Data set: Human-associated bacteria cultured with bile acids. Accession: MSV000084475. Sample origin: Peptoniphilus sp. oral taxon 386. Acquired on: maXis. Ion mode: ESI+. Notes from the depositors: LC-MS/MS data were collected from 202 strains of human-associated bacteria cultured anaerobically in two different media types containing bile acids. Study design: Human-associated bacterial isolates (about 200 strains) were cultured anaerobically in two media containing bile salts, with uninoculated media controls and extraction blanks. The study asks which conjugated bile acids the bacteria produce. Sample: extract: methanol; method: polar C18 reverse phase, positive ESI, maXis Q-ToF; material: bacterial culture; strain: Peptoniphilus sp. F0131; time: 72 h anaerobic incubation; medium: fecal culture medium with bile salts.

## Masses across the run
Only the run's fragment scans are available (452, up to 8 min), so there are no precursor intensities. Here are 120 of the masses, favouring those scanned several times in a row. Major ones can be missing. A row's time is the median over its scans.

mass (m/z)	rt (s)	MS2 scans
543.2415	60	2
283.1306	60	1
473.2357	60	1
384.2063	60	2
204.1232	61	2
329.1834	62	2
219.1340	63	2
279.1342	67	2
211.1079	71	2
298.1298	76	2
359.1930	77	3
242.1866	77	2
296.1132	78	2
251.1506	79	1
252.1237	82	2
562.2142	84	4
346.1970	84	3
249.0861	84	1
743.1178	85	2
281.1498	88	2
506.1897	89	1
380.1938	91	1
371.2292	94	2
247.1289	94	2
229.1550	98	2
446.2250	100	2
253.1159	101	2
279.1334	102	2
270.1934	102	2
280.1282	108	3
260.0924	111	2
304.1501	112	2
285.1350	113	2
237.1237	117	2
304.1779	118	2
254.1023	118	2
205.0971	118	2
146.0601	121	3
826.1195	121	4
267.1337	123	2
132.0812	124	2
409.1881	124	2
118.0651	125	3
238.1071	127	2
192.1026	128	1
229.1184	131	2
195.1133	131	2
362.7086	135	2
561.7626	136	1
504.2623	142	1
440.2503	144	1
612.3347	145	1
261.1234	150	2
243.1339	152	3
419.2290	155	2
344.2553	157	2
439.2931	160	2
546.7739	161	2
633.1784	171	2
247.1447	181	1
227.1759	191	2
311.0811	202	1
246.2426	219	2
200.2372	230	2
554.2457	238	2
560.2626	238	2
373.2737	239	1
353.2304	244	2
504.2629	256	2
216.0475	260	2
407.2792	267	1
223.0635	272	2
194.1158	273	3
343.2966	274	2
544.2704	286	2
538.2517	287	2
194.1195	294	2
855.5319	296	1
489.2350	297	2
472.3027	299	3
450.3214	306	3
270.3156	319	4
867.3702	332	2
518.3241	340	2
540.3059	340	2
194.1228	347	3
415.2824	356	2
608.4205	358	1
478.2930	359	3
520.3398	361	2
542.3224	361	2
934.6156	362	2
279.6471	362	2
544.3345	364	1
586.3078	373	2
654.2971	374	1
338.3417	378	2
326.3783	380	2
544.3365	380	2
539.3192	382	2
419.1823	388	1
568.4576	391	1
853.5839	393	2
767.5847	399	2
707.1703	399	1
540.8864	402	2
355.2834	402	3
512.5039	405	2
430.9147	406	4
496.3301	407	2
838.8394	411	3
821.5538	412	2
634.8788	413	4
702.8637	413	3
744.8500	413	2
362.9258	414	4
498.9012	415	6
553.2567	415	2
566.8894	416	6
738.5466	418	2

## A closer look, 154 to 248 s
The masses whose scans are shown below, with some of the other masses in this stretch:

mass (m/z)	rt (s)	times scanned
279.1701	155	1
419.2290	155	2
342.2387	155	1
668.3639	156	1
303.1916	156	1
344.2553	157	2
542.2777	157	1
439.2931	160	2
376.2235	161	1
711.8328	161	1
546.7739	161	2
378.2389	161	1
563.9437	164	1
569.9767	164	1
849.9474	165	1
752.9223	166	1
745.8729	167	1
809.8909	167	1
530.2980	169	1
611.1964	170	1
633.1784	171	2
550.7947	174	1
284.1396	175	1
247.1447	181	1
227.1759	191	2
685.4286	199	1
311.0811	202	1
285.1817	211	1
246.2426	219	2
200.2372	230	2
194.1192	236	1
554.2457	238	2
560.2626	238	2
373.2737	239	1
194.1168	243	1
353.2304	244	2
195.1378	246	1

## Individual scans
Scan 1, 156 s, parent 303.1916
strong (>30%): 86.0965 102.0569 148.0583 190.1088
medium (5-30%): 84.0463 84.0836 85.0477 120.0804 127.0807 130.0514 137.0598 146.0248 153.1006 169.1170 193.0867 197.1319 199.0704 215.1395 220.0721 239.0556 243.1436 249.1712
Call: Tentative composition C14H27N2O5+. This scan alone may not settle the call. Much of the strong signal is not assigned to this ion.

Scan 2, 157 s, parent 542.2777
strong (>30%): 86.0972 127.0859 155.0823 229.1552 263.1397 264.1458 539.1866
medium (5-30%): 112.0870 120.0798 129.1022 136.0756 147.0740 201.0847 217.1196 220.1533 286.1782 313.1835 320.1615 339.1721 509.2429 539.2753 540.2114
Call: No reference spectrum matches. Formula: undetermined. Low-mass fragments fit 136.0756 C8H10NO+, 129.1022 C6H13N2O+, 86.0972 C5H12N+. Possible markers: 136.0756 (tyrosine immonium), 86.0972 (leucine or isoleucine immonium).

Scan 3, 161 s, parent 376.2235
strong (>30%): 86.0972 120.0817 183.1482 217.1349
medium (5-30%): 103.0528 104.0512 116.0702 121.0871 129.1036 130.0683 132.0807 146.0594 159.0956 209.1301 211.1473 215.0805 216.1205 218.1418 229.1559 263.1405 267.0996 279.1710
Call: C20H30N3O4+; most likely C20H29N3O4 as [M+H]+. No structure assigned.
Candidates for C20H29N3O4 [M+H]+, with the chance of each:
- Pro-Leu-Phe, CC(C)CC(NC(=O)C1CCCN1)C(=O)NC(Cc1ccccc1)C(=O)O 0.14
- Ile-Phe-Pro, CCC(C)C(N)C(=O)NC(Cc1ccccc1)C(=O)N1CCCC1C(=O)O 0.09
- Phe-Pro-Ile, CCC(C)C(NC(=O)C1CCCN1C(=O)C(N)Cc1ccccc1)C(=O)O 0.08
- not listed 0.69

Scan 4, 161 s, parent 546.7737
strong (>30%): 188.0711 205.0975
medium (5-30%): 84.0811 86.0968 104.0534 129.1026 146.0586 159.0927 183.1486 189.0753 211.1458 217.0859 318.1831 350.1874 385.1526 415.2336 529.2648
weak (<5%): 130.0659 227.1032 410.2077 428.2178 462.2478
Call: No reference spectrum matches. Formula: undetermined. Low-mass fragments fit 129.1026 C6H13N2O+, 86.0968 C5H12N+, 84.0811 C5H10N+.

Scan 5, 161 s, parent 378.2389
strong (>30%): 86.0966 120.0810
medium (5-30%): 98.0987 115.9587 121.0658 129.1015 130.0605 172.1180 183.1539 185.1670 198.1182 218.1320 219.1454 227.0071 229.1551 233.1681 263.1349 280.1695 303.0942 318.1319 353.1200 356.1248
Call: C20H32N3O4+; most likely C20H31N3O4 as [M+H]+. No structure assigned.
Candidates for C20H31N3O4 [M+H]+, with the chance of each:
- Leu-Phe-Val, CC(C)CC(N)C(=O)NC(Cc1ccccc1)C(=O)NC(C(=O)O)C(C)C 0.19
- Leu-Val-Phe, CC(C)CC(N)C(=O)NC(C(=O)NC(Cc1ccccc1)C(=O)O)C(C)C 0.10
- Ile-Phe-Val, CCC(C)C(N)C(=O)NC(Cc1ccccc1)C(=O)NC(C(=O)O)C(C)C 0.04
- Phe-Leu-Val, CC(C)CC(NC(=O)C(N)Cc1ccccc1)C(=O)NC(C(=O)O)C(C)C 0.03
- not listed 0.64

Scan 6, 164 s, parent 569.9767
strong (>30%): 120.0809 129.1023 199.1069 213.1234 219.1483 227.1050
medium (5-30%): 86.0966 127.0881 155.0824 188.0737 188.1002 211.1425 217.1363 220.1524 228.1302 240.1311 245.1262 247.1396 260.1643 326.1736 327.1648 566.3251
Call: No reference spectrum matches. Formula: undetermined. Low-mass fragments fit 129.1023 C6H13N2O+, 120.0809 C8H10N+, 86.0966 C5H12N+. Possible markers: 120.0809 (phenylalanine immonium), 86.0966 (leucine or isoleucine immonium).

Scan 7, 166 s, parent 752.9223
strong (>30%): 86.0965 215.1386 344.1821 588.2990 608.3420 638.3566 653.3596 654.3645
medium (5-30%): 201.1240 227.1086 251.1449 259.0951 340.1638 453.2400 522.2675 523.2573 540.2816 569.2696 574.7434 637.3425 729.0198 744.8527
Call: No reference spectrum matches. Formula: undetermined. Low-mass fragments fit 86.0965 C5H12N+. Possible markers: 86.0965 (leucine or isoleucine immonium).

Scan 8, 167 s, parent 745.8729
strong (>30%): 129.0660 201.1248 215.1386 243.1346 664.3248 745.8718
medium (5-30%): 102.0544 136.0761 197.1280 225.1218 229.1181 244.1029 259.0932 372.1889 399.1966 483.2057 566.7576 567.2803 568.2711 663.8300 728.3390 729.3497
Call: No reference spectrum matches. Formula: undetermined. Low-mass fragments fit 136.0761 C8H10NO+, 129.0660 C5H9N2O2+, 102.0544 C4H8NO2+. Possible markers: 136.0761 (tyrosine immonium).

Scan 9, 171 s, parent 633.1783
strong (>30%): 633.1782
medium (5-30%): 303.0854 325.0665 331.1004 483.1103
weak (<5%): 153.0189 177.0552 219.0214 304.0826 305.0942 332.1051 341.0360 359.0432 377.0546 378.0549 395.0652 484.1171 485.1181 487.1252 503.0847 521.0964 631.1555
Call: [M+Na]+ of C28H34O15; probably Hesperidin, COc1ccc(C2CC(=O)c3c(O)cc(OC4OC(COC5OC(C)C(O)C(O)C5O)C(O)C(O)C4O)cc3O2)cc1O or a near isomer.
Candidates for C28H34O15 [M+Na]+, with the chance of each:
- Hesperidin, COc1ccc(C2CC(=O)c3c(O)cc(OC4OC(COC5OC(C)C(O)C(O)C5O)C(O)C(O)C4O)cc3O2)cc1O 0.30
- Neohesperidin, COc1ccc(C2CC(=O)c3c(O)cc(OC4OC(CO)C(O)C(O)C4OC4OC(C)C(O)C(O)C4O)cc3O2)cc1O 0.10
- COc1cc(C2CC(=O)c3c(O)cc(OC4OC(CO)C(O)C(O)C4OC4OC(C)C(O)C(O)C4O)cc3O2)ccc1O 0.04
- not listed 0.56

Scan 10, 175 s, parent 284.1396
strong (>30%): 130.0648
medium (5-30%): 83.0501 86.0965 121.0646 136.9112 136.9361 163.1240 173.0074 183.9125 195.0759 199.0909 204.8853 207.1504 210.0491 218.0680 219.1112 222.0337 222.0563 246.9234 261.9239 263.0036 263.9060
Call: C16H18N3O2+; most likely C16H17N3O2 as [M+H]+. No structure assigned.
Candidates for C16H17N3O2 [M+H]+, with the chance of each:
- cyclo(L-Trp-L-Pro), O=C1NC(Cc2c[nH]c3ccccc23)C(=O)N2CCCC12 0.26
- CC=C1NC(=O)C(Cc2c[nH]c3ccccc23)N(C)C1=O 0.04
- not listed 0.70

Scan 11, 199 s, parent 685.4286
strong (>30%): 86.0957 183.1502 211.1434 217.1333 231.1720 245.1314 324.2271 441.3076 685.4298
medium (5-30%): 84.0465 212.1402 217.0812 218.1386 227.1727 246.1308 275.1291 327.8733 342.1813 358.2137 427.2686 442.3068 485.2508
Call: Tentative composition C36H57N6O7+.
Candidates for C36H56N6O7 [M+H]+, with the chance of each:
- CCC(C)C(NC(=O)C(NC(=O)C1CCCN1C(=O)C(Cc1ccccc1)NC(=O)C1CCCN1)C(C)CC)C(=O)NC(C(=O)O)C(C)C 0.19
- CCC(C)C(N)C(=O)N1CCCC1C(=O)NC(Cc1ccccc1)C(=O)N1CCCC1C(=O)NC(CC(C)C)C(=O)NC(C(=O)O)C(C)C (in silico) 0.03
- not listed 0.78

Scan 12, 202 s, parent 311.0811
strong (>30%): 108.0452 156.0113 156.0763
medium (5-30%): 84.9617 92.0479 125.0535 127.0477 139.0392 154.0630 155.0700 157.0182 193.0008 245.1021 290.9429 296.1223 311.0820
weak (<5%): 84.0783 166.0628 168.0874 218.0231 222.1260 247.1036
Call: [M+H]+ of C12H14N4O4S, probably Sulfadimethoxine, COc1cc(NS(=O)(=O)c2ccc(N)cc2)nc(OC)n1.
Candidates for C12H14N4O4S [M+H]+, with the chance of each:
- Sulfadimethoxine, COc1cc(NS(=O)(=O)c2ccc(N)cc2)nc(OC)n1 0.75
- sulphamoprine, COc1cc(OC)nc(NS(=O)(=O)c2ccc(N)cc2)n1 0.09
- Sulfadoxine, COc1ncnc(NS(=O)(=O)c2ccc(N)cc2)c1OC 0.05
- not listed 0.11

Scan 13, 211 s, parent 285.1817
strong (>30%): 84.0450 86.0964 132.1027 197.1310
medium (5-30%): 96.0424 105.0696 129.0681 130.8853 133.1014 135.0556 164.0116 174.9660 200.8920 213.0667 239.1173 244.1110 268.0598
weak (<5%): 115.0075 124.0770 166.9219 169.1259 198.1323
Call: Tentative composition C14H25N2O4+.

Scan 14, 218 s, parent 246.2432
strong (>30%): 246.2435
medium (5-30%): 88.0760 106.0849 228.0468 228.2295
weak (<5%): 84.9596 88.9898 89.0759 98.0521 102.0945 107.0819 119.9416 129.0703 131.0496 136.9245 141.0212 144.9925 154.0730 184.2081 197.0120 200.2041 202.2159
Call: The ion is C14H32NO2+.

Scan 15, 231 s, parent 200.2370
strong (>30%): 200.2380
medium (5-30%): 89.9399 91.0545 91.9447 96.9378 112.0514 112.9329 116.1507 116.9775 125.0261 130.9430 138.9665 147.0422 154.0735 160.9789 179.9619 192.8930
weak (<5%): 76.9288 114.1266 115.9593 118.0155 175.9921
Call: Tentative composition C13H30N+.

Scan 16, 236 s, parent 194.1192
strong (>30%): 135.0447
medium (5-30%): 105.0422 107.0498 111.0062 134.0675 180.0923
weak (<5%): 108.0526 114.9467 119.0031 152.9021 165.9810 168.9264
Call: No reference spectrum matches. Formula: undetermined. Neutral losses: C3H9N to 135.0447. Low-mass fragments fit 107.0498 C7H7O+.

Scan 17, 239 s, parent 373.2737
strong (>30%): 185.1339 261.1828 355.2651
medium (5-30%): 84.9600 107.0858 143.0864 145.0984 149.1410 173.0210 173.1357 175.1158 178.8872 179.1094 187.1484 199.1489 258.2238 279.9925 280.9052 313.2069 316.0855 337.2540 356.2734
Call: The ion is C24H37O3+.

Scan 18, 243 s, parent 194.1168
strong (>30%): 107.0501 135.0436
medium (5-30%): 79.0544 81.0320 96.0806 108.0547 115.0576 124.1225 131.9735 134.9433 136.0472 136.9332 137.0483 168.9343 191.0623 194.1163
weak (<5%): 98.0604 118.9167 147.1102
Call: The ion is C11H16NO2+. This scan alone may not settle the call.

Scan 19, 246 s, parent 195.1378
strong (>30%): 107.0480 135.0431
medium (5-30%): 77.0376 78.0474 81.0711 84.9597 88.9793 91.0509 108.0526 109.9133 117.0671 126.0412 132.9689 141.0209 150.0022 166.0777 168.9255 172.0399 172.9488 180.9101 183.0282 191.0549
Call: Tentative composition C12H19O2+. This scan alone may not settle the call. Much of the strong signal is not assigned to this ion.

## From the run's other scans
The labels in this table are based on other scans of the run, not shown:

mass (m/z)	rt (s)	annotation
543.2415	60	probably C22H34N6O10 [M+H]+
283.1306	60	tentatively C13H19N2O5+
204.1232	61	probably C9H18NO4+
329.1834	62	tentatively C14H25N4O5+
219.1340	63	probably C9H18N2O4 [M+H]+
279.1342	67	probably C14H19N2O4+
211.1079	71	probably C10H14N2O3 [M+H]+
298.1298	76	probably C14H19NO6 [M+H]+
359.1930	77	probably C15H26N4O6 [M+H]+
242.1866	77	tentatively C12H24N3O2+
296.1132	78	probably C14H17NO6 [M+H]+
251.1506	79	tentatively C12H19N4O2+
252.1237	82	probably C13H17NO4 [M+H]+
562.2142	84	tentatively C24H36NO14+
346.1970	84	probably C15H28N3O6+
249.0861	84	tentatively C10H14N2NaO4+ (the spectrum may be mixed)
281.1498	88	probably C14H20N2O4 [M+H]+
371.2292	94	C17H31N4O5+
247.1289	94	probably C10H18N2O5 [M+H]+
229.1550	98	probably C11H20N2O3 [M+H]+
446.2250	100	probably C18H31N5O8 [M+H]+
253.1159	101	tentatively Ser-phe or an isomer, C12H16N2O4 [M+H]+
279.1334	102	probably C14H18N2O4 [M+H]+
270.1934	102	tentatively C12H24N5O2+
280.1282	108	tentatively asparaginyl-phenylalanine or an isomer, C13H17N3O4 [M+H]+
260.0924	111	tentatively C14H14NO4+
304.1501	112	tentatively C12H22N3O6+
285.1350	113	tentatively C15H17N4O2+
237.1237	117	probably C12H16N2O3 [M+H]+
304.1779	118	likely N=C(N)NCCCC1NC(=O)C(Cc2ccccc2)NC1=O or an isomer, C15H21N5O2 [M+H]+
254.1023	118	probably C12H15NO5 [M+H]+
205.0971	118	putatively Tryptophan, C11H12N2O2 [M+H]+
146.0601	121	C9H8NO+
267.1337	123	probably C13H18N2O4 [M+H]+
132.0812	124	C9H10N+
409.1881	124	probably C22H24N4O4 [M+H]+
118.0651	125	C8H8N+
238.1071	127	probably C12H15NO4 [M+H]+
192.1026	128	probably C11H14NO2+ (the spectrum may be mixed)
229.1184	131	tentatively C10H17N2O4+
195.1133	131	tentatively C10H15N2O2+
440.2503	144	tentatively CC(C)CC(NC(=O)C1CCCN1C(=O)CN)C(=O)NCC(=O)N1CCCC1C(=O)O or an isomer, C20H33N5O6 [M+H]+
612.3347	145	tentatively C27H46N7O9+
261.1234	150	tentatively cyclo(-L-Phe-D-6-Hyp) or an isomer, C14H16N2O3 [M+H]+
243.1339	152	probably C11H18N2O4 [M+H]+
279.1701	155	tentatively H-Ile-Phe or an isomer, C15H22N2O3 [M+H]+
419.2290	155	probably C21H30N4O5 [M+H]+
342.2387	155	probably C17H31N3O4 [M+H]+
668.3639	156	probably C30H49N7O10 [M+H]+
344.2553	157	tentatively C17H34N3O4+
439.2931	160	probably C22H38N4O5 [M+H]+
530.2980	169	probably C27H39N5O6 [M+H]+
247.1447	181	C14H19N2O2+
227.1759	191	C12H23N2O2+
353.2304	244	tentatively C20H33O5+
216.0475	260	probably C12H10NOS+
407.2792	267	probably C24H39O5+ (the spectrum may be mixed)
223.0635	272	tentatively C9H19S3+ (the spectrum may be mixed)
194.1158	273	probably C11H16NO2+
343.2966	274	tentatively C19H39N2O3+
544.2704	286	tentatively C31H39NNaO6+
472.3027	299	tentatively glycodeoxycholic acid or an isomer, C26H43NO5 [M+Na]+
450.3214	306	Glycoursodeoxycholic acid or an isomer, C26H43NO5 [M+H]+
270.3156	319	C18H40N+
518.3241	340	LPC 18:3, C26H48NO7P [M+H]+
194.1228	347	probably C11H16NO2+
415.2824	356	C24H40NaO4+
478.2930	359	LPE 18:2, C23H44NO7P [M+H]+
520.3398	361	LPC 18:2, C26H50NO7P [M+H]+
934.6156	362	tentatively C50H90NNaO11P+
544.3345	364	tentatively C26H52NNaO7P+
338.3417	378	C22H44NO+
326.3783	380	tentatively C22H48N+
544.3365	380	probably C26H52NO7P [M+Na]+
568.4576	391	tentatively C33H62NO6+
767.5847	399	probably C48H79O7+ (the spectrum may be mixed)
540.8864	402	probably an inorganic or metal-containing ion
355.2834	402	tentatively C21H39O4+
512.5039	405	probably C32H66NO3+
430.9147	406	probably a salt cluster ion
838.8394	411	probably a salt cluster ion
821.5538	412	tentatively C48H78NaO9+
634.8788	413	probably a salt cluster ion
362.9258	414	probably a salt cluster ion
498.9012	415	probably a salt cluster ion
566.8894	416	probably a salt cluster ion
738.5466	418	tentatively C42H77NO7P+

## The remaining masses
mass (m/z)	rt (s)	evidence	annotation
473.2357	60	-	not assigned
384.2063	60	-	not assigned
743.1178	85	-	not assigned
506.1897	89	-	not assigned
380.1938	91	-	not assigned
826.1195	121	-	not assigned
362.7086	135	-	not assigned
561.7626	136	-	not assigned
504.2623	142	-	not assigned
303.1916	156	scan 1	tentatively C14H27N2O5+ (the spectrum may be mixed)
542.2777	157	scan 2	not assigned
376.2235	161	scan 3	probably C20H29N3O4 [M+H]+
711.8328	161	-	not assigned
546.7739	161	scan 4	not assigned
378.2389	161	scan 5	probably C20H31N3O4 [M+H]+
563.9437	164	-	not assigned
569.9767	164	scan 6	not assigned
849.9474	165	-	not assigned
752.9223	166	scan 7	not assigned
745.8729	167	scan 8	not assigned
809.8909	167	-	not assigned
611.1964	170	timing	probably [M+H]+ of the molecule that gives 633.1784 (likely Hesperidin or an isomer)
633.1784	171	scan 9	likely Hesperidin or an isomer, C28H34O15 [M+Na]+
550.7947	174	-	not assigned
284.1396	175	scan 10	probably C16H17N3O2 [M+H]+
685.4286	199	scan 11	tentatively C36H57N6O7+
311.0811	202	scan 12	likely Sulfadimethoxine, C12H14N4O4S [M+H]+, often an added standard
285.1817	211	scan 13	tentatively C14H25N2O4+
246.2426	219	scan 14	probably C14H32NO2+
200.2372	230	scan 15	tentatively C13H30N+
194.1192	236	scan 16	not assigned
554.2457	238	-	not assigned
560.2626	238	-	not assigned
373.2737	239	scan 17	probably C24H37O3+
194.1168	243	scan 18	probably C11H16NO2+
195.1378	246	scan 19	tentatively C12H19O2+ (the spectrum may be mixed)
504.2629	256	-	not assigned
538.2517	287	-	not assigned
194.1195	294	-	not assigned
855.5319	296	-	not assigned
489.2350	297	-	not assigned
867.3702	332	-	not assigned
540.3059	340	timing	probably [M+Na]+ of the molecule that gives 518.3241 (LPC 18:3)
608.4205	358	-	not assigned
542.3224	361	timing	probably [M+Na]+ of the molecule that gives 520.3398 (LPC 18:2)
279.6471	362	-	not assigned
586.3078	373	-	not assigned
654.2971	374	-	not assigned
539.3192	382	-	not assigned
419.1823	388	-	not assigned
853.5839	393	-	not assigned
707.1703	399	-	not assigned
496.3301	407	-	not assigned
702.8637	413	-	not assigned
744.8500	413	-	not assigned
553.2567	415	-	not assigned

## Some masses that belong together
- At 171 s, 2 masses probably come from one molecule, likely Hesperidin or an isomer (C28H34O15): 633.1784 [M+Na]+ and 611.1964 [M+H]+.
- At 340 s, 2 masses probably come from one molecule, LPC 18:3 (C26H48NO7P): 518.3241 [M+H]+ and 540.3059 [M+Na]+.
- At 361 s, 2 masses probably come from one molecule, LPC 18:2 (C26H50NO7P): 520.3398 [M+H]+ and 542.3224 [M+Na]+.